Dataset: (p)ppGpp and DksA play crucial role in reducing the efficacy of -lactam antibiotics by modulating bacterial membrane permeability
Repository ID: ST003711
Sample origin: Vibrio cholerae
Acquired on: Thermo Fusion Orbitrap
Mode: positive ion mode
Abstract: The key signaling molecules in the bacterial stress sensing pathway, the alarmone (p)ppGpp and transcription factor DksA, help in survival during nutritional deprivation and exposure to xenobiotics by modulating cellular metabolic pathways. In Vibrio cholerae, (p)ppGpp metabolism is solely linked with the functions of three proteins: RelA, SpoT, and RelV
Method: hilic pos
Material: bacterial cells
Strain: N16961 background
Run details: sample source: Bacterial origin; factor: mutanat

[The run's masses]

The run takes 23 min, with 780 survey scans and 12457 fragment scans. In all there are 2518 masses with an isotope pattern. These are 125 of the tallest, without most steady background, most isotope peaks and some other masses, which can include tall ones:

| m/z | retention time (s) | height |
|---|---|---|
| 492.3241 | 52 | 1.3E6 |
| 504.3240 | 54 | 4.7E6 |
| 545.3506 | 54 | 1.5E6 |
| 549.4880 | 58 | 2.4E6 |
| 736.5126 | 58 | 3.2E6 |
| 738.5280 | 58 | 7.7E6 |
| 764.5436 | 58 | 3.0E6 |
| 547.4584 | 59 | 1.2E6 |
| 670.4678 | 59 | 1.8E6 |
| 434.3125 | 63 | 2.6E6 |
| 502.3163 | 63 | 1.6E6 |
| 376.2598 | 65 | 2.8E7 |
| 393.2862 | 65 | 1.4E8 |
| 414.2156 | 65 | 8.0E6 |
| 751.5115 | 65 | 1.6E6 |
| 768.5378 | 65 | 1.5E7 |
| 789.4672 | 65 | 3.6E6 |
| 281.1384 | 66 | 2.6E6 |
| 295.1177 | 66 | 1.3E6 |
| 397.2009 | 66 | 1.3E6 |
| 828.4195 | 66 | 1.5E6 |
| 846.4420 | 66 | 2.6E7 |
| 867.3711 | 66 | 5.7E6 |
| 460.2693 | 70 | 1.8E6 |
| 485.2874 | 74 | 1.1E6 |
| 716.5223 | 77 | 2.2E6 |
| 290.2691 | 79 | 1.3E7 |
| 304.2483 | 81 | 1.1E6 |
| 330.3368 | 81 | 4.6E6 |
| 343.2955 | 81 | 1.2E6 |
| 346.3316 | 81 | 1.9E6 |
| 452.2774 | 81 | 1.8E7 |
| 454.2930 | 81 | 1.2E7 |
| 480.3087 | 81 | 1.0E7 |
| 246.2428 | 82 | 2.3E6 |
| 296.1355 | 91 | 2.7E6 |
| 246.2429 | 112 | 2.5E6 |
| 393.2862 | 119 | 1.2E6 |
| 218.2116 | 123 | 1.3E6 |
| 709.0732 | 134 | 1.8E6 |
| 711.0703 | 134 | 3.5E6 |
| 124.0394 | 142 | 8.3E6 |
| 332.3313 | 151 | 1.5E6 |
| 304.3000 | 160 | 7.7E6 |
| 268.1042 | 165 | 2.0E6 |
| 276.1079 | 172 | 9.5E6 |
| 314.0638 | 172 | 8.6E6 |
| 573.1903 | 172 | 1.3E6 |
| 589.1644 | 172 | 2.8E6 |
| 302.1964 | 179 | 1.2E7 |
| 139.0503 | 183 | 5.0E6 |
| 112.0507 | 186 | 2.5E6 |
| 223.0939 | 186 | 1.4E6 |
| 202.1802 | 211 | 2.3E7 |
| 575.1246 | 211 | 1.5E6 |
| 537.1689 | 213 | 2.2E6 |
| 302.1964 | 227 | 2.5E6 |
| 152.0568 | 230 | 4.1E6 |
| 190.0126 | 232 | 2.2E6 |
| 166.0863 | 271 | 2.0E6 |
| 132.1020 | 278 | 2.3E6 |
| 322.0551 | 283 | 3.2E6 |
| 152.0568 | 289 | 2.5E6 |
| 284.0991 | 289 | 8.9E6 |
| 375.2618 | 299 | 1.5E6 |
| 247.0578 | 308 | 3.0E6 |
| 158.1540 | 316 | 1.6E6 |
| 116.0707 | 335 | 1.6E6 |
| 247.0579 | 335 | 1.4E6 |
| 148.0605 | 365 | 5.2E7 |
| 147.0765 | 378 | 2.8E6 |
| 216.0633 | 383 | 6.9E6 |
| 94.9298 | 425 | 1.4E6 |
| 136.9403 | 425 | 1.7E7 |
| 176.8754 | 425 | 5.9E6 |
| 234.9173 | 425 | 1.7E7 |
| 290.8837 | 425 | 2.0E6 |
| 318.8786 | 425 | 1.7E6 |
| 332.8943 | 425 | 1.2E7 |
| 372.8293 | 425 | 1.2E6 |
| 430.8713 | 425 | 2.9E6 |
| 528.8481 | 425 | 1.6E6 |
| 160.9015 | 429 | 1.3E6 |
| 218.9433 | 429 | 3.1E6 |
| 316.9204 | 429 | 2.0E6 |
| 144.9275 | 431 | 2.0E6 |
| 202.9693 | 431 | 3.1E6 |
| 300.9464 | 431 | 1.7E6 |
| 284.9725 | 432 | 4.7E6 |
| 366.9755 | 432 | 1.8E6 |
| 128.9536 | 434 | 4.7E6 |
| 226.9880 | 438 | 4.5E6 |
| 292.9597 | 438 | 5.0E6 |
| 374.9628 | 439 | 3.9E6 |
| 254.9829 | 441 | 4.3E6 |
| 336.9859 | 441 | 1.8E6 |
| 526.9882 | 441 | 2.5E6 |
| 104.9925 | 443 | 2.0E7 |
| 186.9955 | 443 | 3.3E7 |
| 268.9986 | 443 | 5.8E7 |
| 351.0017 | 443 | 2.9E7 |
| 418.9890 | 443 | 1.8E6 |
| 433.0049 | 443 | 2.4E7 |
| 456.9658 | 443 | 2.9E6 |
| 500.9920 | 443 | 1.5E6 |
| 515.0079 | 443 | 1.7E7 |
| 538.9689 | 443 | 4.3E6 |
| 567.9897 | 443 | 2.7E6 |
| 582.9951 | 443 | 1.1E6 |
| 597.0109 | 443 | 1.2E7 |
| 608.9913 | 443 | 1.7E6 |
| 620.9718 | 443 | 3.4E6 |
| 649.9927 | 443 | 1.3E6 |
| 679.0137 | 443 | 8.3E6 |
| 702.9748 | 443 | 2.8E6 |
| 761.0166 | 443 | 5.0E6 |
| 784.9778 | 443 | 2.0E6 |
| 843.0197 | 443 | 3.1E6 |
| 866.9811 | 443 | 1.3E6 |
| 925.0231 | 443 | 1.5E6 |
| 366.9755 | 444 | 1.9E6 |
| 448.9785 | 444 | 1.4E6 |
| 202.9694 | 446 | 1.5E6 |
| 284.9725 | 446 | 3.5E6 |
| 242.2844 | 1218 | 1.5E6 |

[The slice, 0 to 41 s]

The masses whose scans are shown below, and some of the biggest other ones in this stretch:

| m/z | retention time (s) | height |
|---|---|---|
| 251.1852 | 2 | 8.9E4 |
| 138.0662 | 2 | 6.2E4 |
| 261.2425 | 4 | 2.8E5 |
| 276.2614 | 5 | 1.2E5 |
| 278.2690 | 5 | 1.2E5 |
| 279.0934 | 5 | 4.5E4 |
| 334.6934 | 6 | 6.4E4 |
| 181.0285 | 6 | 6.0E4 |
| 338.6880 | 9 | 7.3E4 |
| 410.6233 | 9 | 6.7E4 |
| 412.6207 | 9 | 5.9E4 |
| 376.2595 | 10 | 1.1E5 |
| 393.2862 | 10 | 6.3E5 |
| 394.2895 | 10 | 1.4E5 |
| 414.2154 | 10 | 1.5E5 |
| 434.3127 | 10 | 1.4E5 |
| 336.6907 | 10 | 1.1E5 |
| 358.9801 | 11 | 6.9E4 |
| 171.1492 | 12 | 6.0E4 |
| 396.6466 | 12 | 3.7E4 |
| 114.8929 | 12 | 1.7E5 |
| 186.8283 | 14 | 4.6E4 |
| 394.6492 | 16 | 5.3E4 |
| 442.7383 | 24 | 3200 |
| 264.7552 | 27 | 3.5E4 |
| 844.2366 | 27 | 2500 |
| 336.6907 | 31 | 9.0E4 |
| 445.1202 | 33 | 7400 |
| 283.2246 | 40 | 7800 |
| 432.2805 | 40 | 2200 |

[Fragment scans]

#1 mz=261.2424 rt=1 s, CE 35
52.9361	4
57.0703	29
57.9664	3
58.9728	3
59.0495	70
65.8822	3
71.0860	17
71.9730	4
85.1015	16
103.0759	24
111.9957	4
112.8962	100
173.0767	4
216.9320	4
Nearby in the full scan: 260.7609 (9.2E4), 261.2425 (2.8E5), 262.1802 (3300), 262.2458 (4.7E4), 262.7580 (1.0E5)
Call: Fragments: 103.0759 C5H11O2+, 85.1015 C6H13+, 71.0860 C5H11+, 59.0495 C3H7O+, 57.0703 C4H9+. Ion C15H33O3+, likely [M+H]+ of C15H32O3; structure open.
Ranked candidates for C15H32O3 [M+H]+: 1-[2-(2-methoxyethoxy)ethoxy]decane, CCCCCCCCCCOCCOCCOC (0.45); other (0.55)

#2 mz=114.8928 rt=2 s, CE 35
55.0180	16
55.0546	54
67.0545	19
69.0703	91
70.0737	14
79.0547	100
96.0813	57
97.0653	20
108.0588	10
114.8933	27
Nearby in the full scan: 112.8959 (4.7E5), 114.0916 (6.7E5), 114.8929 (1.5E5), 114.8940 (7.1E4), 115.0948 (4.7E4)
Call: Not annotated.

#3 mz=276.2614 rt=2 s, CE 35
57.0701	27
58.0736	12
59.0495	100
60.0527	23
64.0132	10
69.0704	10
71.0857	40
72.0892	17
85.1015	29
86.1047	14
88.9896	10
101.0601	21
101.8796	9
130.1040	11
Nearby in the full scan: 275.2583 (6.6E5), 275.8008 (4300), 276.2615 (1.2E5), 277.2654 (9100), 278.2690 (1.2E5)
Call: Ion C16H35O3+, likely [M+H]+ of C16H34O3; structure open. What was isolated is the M+1 isotope of that ion.

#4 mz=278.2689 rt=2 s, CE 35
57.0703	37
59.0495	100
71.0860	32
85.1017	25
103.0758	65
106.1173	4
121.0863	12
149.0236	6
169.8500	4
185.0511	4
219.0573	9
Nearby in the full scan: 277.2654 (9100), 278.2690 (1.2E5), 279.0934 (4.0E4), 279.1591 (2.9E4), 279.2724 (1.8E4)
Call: Assigned ions: 103.0758 C5H11O2+, 59.0495 C3H7O+, 57.0703 C4H9+. Tentatively 1-[2-(2-methoxyethoxy)ethoxy]decane, CCCCCCCCCCOCCOCCOC or a related isomer (C15H32O3, [M+NH4]+).

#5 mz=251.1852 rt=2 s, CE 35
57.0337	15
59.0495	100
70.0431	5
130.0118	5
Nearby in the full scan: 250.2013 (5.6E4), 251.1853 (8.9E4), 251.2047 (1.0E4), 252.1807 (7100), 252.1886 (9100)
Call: Assigned product ions: 59.0495 C3H7O+, 57.0337 C3H5O+. Likely Tetrapropylene glycol, CC(O)COC(C)COC(C)COC(C)CO (C12H26O5, [M+H]+).
Ranked candidates for C12H26O5 [M+H]+: Tetrapropylene glycol, CC(O)COC(C)COC(C)COC(C)CO (0.71); CC(O)COC(C)COCC(C)OCC(C)O (0.05); other (0.24)

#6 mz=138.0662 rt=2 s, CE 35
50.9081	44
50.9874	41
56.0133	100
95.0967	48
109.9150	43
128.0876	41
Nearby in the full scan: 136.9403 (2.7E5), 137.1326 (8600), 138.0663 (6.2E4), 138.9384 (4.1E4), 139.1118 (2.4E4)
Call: Ion C6H8N3O+, likely [M+H]+ of C6H7N3O; structure open. Much of the strong signal is not assigned to this ion.

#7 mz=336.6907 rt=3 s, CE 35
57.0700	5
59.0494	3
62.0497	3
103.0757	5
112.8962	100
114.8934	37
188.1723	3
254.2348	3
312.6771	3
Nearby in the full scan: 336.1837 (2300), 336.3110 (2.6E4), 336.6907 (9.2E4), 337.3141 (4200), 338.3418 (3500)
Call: Reads as inorganic or metal-containing ion.

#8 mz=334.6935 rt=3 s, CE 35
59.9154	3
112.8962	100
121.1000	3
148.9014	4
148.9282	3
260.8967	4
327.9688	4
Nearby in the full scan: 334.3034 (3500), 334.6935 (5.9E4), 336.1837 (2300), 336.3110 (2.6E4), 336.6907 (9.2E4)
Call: Reads as inorganic or metal-containing ion.

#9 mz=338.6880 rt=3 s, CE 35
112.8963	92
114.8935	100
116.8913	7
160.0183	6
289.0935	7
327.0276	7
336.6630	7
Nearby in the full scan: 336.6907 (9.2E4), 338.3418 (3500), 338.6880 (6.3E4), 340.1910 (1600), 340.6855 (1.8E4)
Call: Reads as inorganic or metal-containing ion. A better scan would help confirm this.

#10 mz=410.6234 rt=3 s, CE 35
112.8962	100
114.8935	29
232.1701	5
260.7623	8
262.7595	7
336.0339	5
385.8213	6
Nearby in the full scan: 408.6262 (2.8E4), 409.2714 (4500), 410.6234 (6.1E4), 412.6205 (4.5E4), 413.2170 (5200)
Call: Reads as inorganic or metal-containing ion. A better scan would help confirm this.

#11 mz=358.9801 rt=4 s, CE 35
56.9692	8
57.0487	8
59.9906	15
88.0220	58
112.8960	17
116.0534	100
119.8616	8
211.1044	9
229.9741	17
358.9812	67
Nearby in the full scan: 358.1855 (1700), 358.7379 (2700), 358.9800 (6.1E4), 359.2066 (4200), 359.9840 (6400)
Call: Probably not a sample metabolite as such: aluminium adduct ion, AlC15H8O7S+.

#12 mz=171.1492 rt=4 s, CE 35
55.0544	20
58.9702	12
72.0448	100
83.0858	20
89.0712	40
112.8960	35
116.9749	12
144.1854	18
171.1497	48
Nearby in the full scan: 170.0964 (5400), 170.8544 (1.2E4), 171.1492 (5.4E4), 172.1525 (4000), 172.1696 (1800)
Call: Assigned ions: 89.0712 C3H9N2O+, 83.0858 C6H11+, 72.0448 C3H6NO+, 55.0544 C4H7+. [M+H]+ of C9H18N2O; best candidate, uncertain: 3-Cyclohexyl-1,1-dimethylurea, CN(C)C(=O)NC1CCCCC1.
Ranked candidates for C9H18N2O [M+H]+: 3-Cyclohexyl-1,1-dimethylurea, CN(C)C(=O)NC1CCCCC1 (0.59); N,N,4,4,6-pentamethyl-5,6-dihydro-1,3-oxazin-2-amine, CC1CC(C)(C)N=C(N(C)C)O1 (0.05); other (0.36)

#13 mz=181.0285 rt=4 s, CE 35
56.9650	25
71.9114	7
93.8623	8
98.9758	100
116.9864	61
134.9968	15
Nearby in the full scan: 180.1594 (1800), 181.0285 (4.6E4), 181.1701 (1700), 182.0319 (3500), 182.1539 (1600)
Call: Reads as inorganic or metal-containing ion.

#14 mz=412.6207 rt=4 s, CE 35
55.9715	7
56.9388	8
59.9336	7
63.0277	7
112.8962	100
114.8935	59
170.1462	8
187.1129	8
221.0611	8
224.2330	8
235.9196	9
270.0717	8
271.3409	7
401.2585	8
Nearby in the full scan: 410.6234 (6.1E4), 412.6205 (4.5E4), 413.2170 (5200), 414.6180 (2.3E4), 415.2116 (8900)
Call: Reads as inorganic or metal-containing ion. A better scan would help confirm this.

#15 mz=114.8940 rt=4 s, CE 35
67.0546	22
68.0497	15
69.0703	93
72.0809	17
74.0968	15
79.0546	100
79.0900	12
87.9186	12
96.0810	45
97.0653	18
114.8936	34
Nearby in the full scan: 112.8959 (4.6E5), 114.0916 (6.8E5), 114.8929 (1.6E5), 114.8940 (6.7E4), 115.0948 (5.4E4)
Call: No annotation.

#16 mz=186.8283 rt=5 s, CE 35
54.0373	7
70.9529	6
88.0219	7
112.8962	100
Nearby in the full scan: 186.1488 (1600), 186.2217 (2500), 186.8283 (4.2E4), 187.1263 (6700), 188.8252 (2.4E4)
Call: Reads as inorganic or metal-containing ion. A better scan would help confirm this.

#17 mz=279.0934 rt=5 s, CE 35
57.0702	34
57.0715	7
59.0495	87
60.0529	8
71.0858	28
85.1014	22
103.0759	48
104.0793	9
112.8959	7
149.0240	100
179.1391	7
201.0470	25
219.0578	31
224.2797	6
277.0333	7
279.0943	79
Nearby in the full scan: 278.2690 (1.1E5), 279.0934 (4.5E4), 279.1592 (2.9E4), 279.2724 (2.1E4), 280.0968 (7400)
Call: Ion formula probably C18H16OP+. The spectrum may be mixed.

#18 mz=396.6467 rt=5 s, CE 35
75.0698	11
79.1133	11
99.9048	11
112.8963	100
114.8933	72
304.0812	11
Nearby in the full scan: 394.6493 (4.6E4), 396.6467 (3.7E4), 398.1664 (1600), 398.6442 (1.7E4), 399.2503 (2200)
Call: Reads as inorganic or metal-containing ion.

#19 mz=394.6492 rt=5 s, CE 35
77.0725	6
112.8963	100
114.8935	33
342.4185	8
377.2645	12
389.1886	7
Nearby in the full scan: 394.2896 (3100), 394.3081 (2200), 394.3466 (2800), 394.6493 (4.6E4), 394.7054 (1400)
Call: Reads as inorganic or metal-containing ion. A better scan would help confirm this.

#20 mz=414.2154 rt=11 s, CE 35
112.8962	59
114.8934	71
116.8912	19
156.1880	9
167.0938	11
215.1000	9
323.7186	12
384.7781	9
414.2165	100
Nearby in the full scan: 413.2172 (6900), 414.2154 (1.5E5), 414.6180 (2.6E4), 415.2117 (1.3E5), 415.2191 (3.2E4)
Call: Ion formula probably C21H33KN3O3+. Another ion of the same compound would help confirm this. Much of the strong signal is not assigned to this ion.

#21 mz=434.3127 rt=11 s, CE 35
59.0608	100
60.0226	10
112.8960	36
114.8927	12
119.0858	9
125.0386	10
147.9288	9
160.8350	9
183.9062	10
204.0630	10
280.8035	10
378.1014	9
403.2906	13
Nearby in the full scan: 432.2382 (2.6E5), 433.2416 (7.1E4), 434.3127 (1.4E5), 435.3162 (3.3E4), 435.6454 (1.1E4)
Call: Ion formula probably C23H40N5O3+. Another ion of the same compound would help confirm this.

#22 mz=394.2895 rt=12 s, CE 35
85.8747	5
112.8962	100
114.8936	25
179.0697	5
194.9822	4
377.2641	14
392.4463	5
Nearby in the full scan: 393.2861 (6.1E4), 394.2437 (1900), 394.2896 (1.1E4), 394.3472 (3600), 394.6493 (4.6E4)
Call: Ion formula probably C21H37N4O3+. What was isolated is the M+1 isotope of that ion. The spectrum may be mixed.

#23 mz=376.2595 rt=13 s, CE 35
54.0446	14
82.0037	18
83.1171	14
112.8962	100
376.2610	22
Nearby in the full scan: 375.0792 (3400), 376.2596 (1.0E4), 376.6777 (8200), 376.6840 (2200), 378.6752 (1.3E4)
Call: Comes out with scan 20, and the two masses fit one molecule, C21H33N3O3, as [M+K]+ there and [M+H]+ here. So this ion is probably C21H34N3O3+.

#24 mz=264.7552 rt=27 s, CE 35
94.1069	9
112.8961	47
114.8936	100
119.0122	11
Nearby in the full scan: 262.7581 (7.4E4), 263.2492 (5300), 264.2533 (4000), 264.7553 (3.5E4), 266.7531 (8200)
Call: Reads as inorganic or metal-containing ion.

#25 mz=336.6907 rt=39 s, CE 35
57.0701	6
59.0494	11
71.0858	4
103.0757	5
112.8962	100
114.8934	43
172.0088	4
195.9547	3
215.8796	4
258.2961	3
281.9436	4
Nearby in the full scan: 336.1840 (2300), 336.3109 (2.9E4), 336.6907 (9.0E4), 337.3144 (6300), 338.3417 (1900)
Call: Reads as inorganic or metal-containing ion.

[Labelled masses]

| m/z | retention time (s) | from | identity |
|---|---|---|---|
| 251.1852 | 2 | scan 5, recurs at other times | likely Tetrapropylene glycol, C12H26O5 [M+H]+, usually a lab contaminant (perhaps background, or a peak's tail) |
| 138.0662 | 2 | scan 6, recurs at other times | probably C6H7N3O [M+H]+ (the spectrum may be mixed) (perhaps background, or a peak's tail) |
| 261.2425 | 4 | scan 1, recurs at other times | probably C15H32O3 [M+H]+ (perhaps background, or a peak's tail) |
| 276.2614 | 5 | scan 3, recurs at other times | perhaps an isotope peak of C16H35O3+ (perhaps background, or a peak's tail) |
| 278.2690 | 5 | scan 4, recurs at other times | tentatively 1-[2-(2-methoxyethoxy)ethoxy]decane or an isomer, C15H32O3 [M+NH4]+, usually a lab contaminant (perhaps background, or a peak's tail) |
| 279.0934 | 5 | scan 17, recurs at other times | tentatively C18H16OP+ (the spectrum may be mixed) (perhaps background, or a peak's tail) |
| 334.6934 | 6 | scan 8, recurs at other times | probably an inorganic or metal-containing ion (perhaps background, or a peak's tail) |
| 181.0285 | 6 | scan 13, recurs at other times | probably an inorganic or metal-containing ion (perhaps background, or a peak's tail) |
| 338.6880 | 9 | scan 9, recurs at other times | probably an inorganic or metal-containing ion (perhaps background, or a peak's tail) |
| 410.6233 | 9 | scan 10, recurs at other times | probably an inorganic or metal-containing ion (perhaps background, or a peak's tail) |
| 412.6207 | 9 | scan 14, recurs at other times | probably an inorganic or metal-containing ion (perhaps background, or a peak's tail) |
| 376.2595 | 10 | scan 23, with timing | probably [M+H]+ of the molecule that gives 414.2154 (tentatively C21H33N3O3) |
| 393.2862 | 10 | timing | probably [M+NH4]+ of the molecule that gives 414.2154 (tentatively C21H33N3O3) |
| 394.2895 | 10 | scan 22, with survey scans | probably an isotope peak of 393.2862 |
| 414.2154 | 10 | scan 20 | tentatively C21H33KN3O3+ (the spectrum may be mixed), which with 376.2595 and 393.2862 fits [M+K]+ of C21H33N3O3 |
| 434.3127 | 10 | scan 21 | tentatively C23H40N5O3+ |
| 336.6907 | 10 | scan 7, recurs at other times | probably an inorganic or metal-containing ion (perhaps background, or a peak's tail) |
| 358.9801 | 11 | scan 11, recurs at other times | probably an aluminium adduct ion (perhaps background, or a peak's tail) |
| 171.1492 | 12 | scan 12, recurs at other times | tentatively 3-Cyclohexyl-1,1-dimethylurea, C9H18N2O [M+H]+ (perhaps background, or a peak's tail) |
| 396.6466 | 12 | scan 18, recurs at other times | probably an inorganic or metal-containing ion (perhaps background, or a peak's tail) |
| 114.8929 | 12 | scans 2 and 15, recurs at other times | unassigned (perhaps background, or a peak's tail) |
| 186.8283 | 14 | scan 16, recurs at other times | probably an inorganic or metal-containing ion (perhaps background, or a peak's tail) |
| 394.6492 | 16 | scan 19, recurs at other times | probably an inorganic or metal-containing ion (perhaps background, or a peak's tail) |
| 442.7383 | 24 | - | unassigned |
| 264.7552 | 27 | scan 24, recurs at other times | probably an inorganic or metal-containing ion (perhaps background, or a peak's tail) |
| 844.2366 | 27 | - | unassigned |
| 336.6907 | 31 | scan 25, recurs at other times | probably an inorganic or metal-containing ion (perhaps background, or a peak's tail) |
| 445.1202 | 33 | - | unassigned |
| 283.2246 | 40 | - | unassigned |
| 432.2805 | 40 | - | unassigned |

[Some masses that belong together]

- At 10 s, 3 masses probably come from one molecule, C21H33N3O3: 414.2154 [M+K]+, 376.2595 [M+H]+ and 393.2862 [M+NH4]+.